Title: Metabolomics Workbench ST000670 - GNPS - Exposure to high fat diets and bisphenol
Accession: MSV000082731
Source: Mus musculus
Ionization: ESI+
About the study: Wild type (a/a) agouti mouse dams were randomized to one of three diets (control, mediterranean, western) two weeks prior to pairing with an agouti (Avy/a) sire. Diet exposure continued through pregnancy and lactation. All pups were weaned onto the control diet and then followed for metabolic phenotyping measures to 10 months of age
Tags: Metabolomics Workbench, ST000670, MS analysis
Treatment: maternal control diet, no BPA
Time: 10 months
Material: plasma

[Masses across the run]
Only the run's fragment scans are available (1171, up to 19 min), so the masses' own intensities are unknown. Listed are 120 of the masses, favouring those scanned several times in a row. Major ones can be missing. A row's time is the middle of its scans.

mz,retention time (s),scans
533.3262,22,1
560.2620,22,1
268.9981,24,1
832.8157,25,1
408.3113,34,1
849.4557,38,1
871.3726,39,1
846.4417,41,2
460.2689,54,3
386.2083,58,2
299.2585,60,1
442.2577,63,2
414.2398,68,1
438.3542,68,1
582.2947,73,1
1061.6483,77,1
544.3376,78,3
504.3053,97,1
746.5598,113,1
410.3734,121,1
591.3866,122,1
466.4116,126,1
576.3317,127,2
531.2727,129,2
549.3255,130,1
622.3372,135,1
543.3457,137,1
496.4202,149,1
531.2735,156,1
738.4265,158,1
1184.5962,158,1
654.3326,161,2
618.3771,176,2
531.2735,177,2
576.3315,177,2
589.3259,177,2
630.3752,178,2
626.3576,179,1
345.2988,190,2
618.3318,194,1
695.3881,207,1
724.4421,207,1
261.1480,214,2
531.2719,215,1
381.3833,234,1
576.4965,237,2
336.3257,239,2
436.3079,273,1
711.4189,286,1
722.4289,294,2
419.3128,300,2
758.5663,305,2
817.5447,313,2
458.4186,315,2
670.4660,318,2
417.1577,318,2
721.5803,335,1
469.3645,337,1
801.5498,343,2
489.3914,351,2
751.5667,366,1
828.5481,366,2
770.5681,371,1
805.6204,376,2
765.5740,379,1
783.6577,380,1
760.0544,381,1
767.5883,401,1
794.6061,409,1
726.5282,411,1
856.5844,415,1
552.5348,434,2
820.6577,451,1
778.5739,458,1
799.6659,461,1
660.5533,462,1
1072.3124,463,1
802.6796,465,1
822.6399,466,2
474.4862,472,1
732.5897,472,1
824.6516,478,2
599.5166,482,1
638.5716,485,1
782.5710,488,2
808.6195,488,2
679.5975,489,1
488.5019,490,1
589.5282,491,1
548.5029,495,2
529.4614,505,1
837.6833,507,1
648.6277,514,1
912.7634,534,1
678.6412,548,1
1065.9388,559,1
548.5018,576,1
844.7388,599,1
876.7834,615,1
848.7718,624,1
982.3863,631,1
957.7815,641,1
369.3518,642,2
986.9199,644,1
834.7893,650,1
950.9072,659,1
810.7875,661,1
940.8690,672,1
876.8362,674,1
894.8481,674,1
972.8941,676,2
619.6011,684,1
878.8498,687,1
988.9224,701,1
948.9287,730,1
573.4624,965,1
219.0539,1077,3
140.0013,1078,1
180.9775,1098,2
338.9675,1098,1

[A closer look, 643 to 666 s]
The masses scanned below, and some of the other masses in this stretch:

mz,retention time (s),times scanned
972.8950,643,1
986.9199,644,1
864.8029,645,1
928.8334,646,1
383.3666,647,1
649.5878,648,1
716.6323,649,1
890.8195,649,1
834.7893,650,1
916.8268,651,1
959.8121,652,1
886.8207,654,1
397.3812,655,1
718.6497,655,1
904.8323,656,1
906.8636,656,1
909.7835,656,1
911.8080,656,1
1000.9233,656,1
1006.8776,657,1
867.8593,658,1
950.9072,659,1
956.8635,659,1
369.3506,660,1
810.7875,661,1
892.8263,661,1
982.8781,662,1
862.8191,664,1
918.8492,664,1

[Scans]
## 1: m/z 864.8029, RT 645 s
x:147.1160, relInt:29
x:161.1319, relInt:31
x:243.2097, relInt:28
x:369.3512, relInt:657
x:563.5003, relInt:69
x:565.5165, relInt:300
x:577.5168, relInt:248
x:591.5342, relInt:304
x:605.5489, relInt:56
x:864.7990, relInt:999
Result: [M+NH4]+ of TG 51:1, C54H102O6 (rule-based lipid annotation). Sum composition; the individual chains are not resolved.
Peak formulas, by exact mass:
m/z 864.7990 C54H106NO6+ (precursor)
m/z 605.5489 C39H73O4+
m/z 591.5342 C38H71O4+
m/z 577.5168 C37H69O4+
m/z 565.5165 C36H69O4+
m/z 563.5003 C36H67O4+
m/z 369.3512 C27H45+
m/z 243.2097 C18H27+
m/z 161.1319 C12H17+
m/z 147.1160 C11H15+

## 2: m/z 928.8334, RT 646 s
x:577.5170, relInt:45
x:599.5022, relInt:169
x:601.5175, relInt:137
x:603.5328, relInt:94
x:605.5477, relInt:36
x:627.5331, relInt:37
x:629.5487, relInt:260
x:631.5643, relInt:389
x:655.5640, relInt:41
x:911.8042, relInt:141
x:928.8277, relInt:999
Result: [M+NH4]+ of TG 56:4, C59H106O6 (rule-based lipid annotation).
Peak formulas, by exact mass:
m/z 928.8277 C59H110NO6+ (precursor)
m/z 911.8042 C59H107O6+ (NH3 lost)
m/z 655.5640 C43H75O4+
m/z 631.5643 C41H75O4+
m/z 629.5487 C41H73O4+
m/z 627.5331 C41H71O4+
m/z 605.5477 C39H73O4+
m/z 603.5328 C39H71O4+
m/z 601.5175 C39H69O4+
m/z 599.5022 C39H67O4+
m/z 577.5170 C37H69O4+

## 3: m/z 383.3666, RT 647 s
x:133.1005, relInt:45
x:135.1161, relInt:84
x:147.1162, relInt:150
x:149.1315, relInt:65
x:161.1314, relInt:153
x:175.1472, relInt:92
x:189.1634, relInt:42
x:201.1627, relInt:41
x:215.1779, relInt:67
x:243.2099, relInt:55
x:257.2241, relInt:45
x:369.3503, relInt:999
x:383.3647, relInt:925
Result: Composition C28H47+; not identified further. (p = 0.97). Likely class: Steroids and steroid derivatives.
Peak formulas, by exact mass:
m/z 383.3647 C28H47+ (precursor)
m/z 369.3503 C27H45+ (CH2 lost)
m/z 243.2099 C18H27+ (C10H20 lost)
m/z 215.1779 C16H23+ (C12H24 lost)
m/z 201.1627 C15H21+ (C13H26 lost)
m/z 189.1634 C14H21+ (C14H26 lost)
m/z 175.1472 C13H19+
m/z 161.1314 C12H17+
m/z 149.1315 C11H17+
m/z 147.1162 C11H15+
m/z 135.1161 C10H15+
m/z 133.1005 C10H13+
Chance of each structure for C28H48O [M+H-H2O]+:
Campesterol, CC(C)C(C)CCC(C)C1CCC2C3CC=C4CC(O)CCC4(C)C3CCC12C: 8%
CCC(C)CCCC(C)C1CCC2C3CC=C4CC(O)CCC4(C)C3CCC12C: 4%
other: 88%

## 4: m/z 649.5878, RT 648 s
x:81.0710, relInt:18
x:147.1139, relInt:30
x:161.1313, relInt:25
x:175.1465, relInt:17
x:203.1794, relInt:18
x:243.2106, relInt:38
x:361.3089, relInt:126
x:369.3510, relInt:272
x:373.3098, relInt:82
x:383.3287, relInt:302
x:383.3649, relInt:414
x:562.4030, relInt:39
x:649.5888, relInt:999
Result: Likely the lipid CE 18:2 (C45H76O2, [M+H]+). (p = 0.81).
Peak formulas, by exact mass:
m/z 649.5888 C45H77O2+ (precursor)
m/z 383.3649 C28H47+
m/z 383.3287 C27H43O+
m/z 373.3098 C25H41O2+
m/z 369.3510 C27H45+
m/z 361.3089 C24H41O2+
m/z 243.2106 C18H27+
m/z 203.1794 C15H23+

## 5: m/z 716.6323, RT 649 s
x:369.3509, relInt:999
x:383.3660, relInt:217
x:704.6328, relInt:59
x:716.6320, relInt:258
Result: Lipid: CE 22:5 (C49H78O2, [M+NH4]+). Double-bond position and branching are not determined.
Peak formulas, by exact mass:
m/z 716.6320 C49H82NO2+ (precursor)
m/z 383.3660 C28H47+
m/z 369.3509 C27H45+

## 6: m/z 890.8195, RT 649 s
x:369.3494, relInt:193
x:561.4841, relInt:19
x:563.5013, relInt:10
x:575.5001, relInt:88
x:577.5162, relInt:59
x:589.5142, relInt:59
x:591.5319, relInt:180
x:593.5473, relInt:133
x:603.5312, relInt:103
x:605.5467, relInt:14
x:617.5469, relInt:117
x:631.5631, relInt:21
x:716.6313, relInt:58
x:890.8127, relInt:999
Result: Level 3: TG 53:2 | C56H104O6 | [M+NH4]+. Sum composition; the individual chains are not resolved.
Peak formulas, by exact mass:
m/z 890.8127 C56H108NO6+ (precursor)
m/z 716.6313 C46H84O5+•
m/z 631.5631 C41H75O4+
m/z 617.5469 C40H73O4+
m/z 605.5467 C39H73O4+
m/z 603.5312 C39H71O4+
m/z 593.5473 C38H73O4+
m/z 591.5319 C38H71O4+
m/z 577.5162 C37H69O4+
m/z 575.5001 C37H67O4+
m/z 563.5013 C36H67O4+
m/z 561.4841 C36H65O4+
m/z 369.3494 C27H45+

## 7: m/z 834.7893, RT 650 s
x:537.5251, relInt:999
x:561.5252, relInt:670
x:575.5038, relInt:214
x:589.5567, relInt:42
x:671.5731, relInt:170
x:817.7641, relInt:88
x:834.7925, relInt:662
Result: Likely formula C53H100O5 ([M+NH4]+, ion C53H104NO5+). (p = 0.98).
Peak formulas, by exact mass:
m/z 834.7925 C53H104NO5+ (precursor)
m/z 817.7641 C53H101O5+ (NH3 lost)
m/z 589.5567 C39H73O3+
m/z 561.5252 C37H69O3+
m/z 537.5251 C35H69O3+

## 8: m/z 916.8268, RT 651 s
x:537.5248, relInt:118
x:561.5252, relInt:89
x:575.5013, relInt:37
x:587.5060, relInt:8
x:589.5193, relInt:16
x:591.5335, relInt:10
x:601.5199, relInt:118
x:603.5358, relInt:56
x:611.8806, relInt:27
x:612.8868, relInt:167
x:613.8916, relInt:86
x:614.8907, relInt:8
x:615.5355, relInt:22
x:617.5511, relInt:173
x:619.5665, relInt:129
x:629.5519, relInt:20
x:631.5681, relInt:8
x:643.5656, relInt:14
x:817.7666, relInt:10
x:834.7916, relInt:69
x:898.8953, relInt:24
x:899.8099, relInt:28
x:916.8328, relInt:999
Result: Composition C58H110NO6+; not identified further. (p = 0.99).
Peak formulas, by exact mass:
m/z 916.8328 C58H110NO6+ (precursor)
m/z 899.8099 C58H107O6+ (NH3 lost)
m/z 834.7916 C53H104NO5+ (C5H6O lost)
m/z 643.5656 C42H75O4+
m/z 631.5681 C41H75O4+
m/z 629.5519 C41H73O4+
m/z 619.5665 C40H75O4+
m/z 617.5511 C40H73O4+
m/z 615.5355 C40H71O4+
m/z 603.5358 C39H71O4+
m/z 601.5199 C39H69O4+
m/z 591.5335 C38H71O4+
m/z 589.5193 C38H69O4+
m/z 587.5060 C38H67O4+
m/z 575.5013 C37H67O4+
m/z 561.5252 C37H69O3+
m/z 537.5248 C35H69O3+

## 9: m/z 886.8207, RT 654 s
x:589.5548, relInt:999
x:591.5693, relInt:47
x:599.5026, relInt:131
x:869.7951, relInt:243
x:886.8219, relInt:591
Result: Tentative composition C57H108NO5+.
Peak formulas, by exact mass:
m/z 886.8219 C57H108NO5+ (precursor)
m/z 869.7951 C57H105O5+ (NH3 lost)
m/z 591.5693 C39H75O3+
m/z 589.5548 C39H73O3+

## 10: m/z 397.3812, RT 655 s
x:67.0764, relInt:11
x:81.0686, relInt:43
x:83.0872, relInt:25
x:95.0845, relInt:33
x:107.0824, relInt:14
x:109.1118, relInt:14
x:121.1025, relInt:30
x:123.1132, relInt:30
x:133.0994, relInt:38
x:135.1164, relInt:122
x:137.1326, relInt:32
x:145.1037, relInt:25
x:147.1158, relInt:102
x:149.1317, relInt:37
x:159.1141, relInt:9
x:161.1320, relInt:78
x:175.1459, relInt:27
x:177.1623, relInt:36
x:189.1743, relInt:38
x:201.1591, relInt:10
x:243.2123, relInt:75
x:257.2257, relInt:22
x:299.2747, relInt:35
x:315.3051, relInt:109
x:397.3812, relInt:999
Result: Tentative composition C29H49+. (p = 0.83).
Peak formulas, by exact mass:
m/z 397.3812 C29H49+ (precursor)
m/z 315.3051 C23H39+ (C6H10 lost)
m/z 299.2747 C22H35+ (C7H14 lost)
m/z 257.2257 C19H29+ (C10H20 lost)
m/z 161.1320 C12H17+
m/z 149.1317 C11H17+
m/z 147.1158 C11H15+
m/z 137.1326 C10H17+
m/z 135.1164 C10H15+
m/z 95.0845 C7H11+

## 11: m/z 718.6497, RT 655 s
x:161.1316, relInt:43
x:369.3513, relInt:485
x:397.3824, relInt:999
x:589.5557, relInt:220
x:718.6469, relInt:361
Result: Composition C49H84NO2+; not identified further. (p = 1.00).
Peak formulas, by exact mass:
m/z 718.6469 C49H84NO2+ (precursor)
m/z 589.5557 C42H71N+•
m/z 397.3824 C29H49+
m/z 369.3513 C27H45+
m/z 161.1316 C12H17+

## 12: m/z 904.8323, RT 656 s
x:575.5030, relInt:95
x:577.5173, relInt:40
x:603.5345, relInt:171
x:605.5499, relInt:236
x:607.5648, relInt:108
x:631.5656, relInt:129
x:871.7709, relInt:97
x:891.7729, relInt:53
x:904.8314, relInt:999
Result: Lipid: TG 54:2 (C57H106O6, [M+NH4]+). Sum composition; the individual chains are not resolved.
Peak formulas, by exact mass:
m/z 904.8314 C57H110NO6+ (precursor)
m/z 631.5656 C41H75O4+
m/z 607.5648 C39H75O4+
m/z 605.5499 C39H73O4+
m/z 603.5345 C39H71O4+
m/z 577.5173 C37H69O4+
m/z 575.5030 C37H67O4+

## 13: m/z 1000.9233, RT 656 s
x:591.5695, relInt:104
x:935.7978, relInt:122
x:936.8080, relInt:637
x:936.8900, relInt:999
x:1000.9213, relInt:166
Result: Tentative composition C64H122NO6+. A better scan would help confirm this. (p = 0.79).
Peak formulas, by exact mass:
m/z 1000.9213 C64H122NO6+ (precursor)
m/z 936.8900 C59H118NO6+ (C5H4 lost)
m/z 591.5695 C39H75O3+

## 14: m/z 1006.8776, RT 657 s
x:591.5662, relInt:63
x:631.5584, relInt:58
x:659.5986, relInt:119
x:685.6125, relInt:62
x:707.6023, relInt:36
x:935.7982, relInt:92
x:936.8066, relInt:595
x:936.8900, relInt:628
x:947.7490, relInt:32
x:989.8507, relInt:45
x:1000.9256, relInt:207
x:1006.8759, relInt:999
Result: Composition C65H116NO6+; not identified further. A better scan would help confirm this.

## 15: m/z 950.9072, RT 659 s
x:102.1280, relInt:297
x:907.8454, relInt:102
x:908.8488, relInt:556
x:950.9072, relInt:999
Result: Tentative composition C60H120NO6+.

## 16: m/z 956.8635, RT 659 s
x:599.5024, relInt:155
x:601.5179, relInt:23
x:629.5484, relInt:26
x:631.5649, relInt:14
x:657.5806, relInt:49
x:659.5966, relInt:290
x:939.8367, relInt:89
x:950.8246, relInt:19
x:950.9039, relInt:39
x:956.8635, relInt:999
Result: Level 3: TG 58:4 | C61H110O6 | [M+NH4]+. Only the total of carbons and double bonds is known.
Peak formulas, by exact mass:
m/z 956.8635 C61H114NO6+ (precursor)
m/z 939.8367 C61H111O6+ (NH3 lost)
m/z 659.5966 C43H79O4+
m/z 657.5806 C43H77O4+
m/z 631.5649 C41H75O4+
m/z 629.5484 C41H73O4+
m/z 601.5179 C39H69O4+
m/z 599.5024 C39H67O4+

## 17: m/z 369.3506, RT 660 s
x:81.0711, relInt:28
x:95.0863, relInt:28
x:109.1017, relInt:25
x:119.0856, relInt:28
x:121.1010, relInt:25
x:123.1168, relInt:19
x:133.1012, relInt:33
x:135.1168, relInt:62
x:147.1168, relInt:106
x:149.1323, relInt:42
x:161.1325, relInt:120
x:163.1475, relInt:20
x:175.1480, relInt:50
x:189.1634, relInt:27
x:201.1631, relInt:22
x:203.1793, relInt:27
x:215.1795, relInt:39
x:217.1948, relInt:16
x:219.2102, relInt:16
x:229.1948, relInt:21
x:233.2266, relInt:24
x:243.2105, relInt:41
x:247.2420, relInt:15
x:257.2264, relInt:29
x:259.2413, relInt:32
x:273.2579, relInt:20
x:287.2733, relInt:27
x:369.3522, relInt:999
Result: Composition C27H45+; not identified further. (p = 1.00).
Peak formulas, by exact mass:
m/z 369.3522 C27H45+ (precursor)
m/z 287.2733 C21H35+ (C6H10 lost)
m/z 273.2579 C20H33+ (C7H12 lost)
m/z 259.2413 C19H31+ (C8H14 lost)
m/z 257.2264 C19H29+ (C8H16 lost)
m/z 247.2420 C18H31+ (C9H14 lost)
m/z 243.2105 C18H27+ (C9H18 lost)
m/z 233.2266 C17H29+ (C10H16 lost)
m/z 229.1948 C17H25+ (C10H20 lost)
m/z 219.2102 C16H27+ (C11H18 lost)
m/z 217.1948 C16H25+ (C11H20 lost)
m/z 215.1795 C16H23+ (C11H22 lost)
m/z 203.1793 C15H23+ (C12H22 lost)
m/z 201.1631 C15H21+ (C12H24 lost)
m/z 189.1634 C14H21+ (C13H24 lost)
m/z 175.1480 C13H19+ (C14H26 lost)
m/z 163.1475 C12H19+
m/z 161.1325 C12H17+
m/z 149.1323 C11H17+
m/z 147.1168 C11H15+
m/z 135.1168 C10H15+
m/z 133.1012 C10H13+
m/z 123.1168 C9H15+
m/z 121.1010 C9H13+
m/z 119.0856 C9H11+
m/z 109.1017 C8H13+
m/z 95.0863 C7H11+

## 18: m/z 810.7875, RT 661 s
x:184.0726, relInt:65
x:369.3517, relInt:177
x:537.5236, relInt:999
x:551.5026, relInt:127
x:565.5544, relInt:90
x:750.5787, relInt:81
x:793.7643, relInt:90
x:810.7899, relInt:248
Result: Tentative composition C51H104NO5+.
Peak formulas, by exact mass:
m/z 810.7899 C51H104NO5+ (precursor)
m/z 793.7643 C51H101O5+ (NH3 lost)
m/z 565.5544 C37H73O3+
m/z 537.5236 C35H69O3+
m/z 369.3517 C27H45+

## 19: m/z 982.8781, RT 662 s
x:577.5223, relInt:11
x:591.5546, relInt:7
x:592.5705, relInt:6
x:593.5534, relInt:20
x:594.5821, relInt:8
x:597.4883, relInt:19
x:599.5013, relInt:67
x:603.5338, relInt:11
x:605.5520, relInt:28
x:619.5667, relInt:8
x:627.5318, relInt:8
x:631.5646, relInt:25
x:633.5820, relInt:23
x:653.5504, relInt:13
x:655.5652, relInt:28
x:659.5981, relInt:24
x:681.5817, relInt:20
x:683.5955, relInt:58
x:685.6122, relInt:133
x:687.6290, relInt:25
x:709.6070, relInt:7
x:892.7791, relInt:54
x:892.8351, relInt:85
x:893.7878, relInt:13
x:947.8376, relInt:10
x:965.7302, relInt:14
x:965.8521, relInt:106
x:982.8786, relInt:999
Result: Composition C63H116NO6+; not identified further. (p = 0.99).
Peak formulas, by exact mass:
m/z 982.8786 C63H116NO6+ (precursor)
m/z 965.8521 C63H113O6+ (NH3 lost)
m/z 947.8376 C63H111O5+ (H2O + NH3 lost)
m/z 892.8351 C56H110NO6+ (C7H6 lost)
m/z 687.6290 C45H83O4+
m/z 685.6122 C45H81O4+
m/z 683.5955 C45H79O4+
m/z 681.5817 C45H77O4+
m/z 659.5981 C43H79O4+
m/z 655.5652 C43H75O4+
m/z 653.5504 C43H73O4+
m/z 633.5820 C41H77O4+
m/z 631.5646 C41H75O4+
m/z 627.5318 C41H71O4+
m/z 619.5667 C40H75O4+
m/z 605.5520 C39H73O4+
m/z 603.5338 C39H71O4+
m/z 599.5013 C39H67O4+
m/z 597.4883 C39H65O4+
m/z 594.5821 C38H76NO3+

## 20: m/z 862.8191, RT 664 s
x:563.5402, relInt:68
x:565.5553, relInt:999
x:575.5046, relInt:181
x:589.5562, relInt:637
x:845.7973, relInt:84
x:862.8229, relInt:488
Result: Tentative composition C55H108NO5+.
Peak formulas, by exact mass:
m/z 862.8229 C55H108NO5+ (precursor)
m/z 845.7973 C55H105O5+ (NH3 lost)
m/z 589.5562 C39H73O3+
m/z 565.5553 C37H73O3+
m/z 563.5402 C37H71O3+

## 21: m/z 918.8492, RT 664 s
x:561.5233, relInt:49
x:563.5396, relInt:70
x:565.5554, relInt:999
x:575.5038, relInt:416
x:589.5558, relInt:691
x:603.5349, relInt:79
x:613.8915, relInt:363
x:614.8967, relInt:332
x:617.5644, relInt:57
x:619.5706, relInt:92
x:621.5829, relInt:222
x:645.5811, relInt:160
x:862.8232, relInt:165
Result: Lipid: TG 55:2 (C58H108O6, [M+NH4]+). Sum composition; the individual chains are not resolved.
Peak formulas, by exact mass:
m/z 862.8232 C55H108NO5+ (C3H4O lost)
m/z 645.5811 C42H77O4+
m/z 621.5829 C40H77O4+
m/z 603.5349 C39H71O4+
m/z 589.5558 C39H73O3+
m/z 575.5038 C37H67O4+
m/z 565.5554 C37H73O3+
m/z 563.5396 C37H71O3+
m/z 561.5233 C37H69O3+

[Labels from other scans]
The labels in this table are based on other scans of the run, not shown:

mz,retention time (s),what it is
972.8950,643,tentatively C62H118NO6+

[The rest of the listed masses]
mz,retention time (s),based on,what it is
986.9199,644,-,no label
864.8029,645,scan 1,"TG 51:1, C54H102O6 [M+NH4]+"
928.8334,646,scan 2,"TG 56:4, C59H106O6 [M+NH4]+"
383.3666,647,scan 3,C28H47+
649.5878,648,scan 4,"likely CE 18:2, C45H76O2 [M+H]+"
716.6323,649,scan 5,"CE 22:5, C49H78O2 [M+NH4]+"
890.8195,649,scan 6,"TG 53:2, C56H104O6 [M+NH4]+"
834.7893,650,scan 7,probably C53H100O5 [M+NH4]+
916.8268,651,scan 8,C58H110NO6+
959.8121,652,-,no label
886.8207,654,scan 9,tentatively C57H108NO5+
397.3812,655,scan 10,tentatively C29H49+
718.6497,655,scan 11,C49H84NO2+
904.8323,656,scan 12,"TG 54:2, C57H106O6 [M+NH4]+"
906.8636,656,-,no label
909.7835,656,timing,probably [M+Na]+ of the molecule that gives 904.8323 (TG 54:2)
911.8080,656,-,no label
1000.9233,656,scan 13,tentatively C64H122NO6+
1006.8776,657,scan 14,probably C65H116NO6+
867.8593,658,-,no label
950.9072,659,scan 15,tentatively C60H120NO6+
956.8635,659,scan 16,"TG 58:4, C61H110O6 [M+NH4]+"
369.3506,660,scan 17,C27H45+
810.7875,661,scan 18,tentatively C51H104NO5+
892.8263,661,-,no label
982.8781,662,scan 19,C63H116NO6+
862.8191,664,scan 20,tentatively C55H108NO5+
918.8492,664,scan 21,"TG 55:2, C58H108O6 [M+NH4]+"

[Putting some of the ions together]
- At 656 s, 2 masses probably come from one molecule, TG 54:2 (C57H106O6): 904.8323 [M+NH4]+ and 909.7835 [M+Na]+.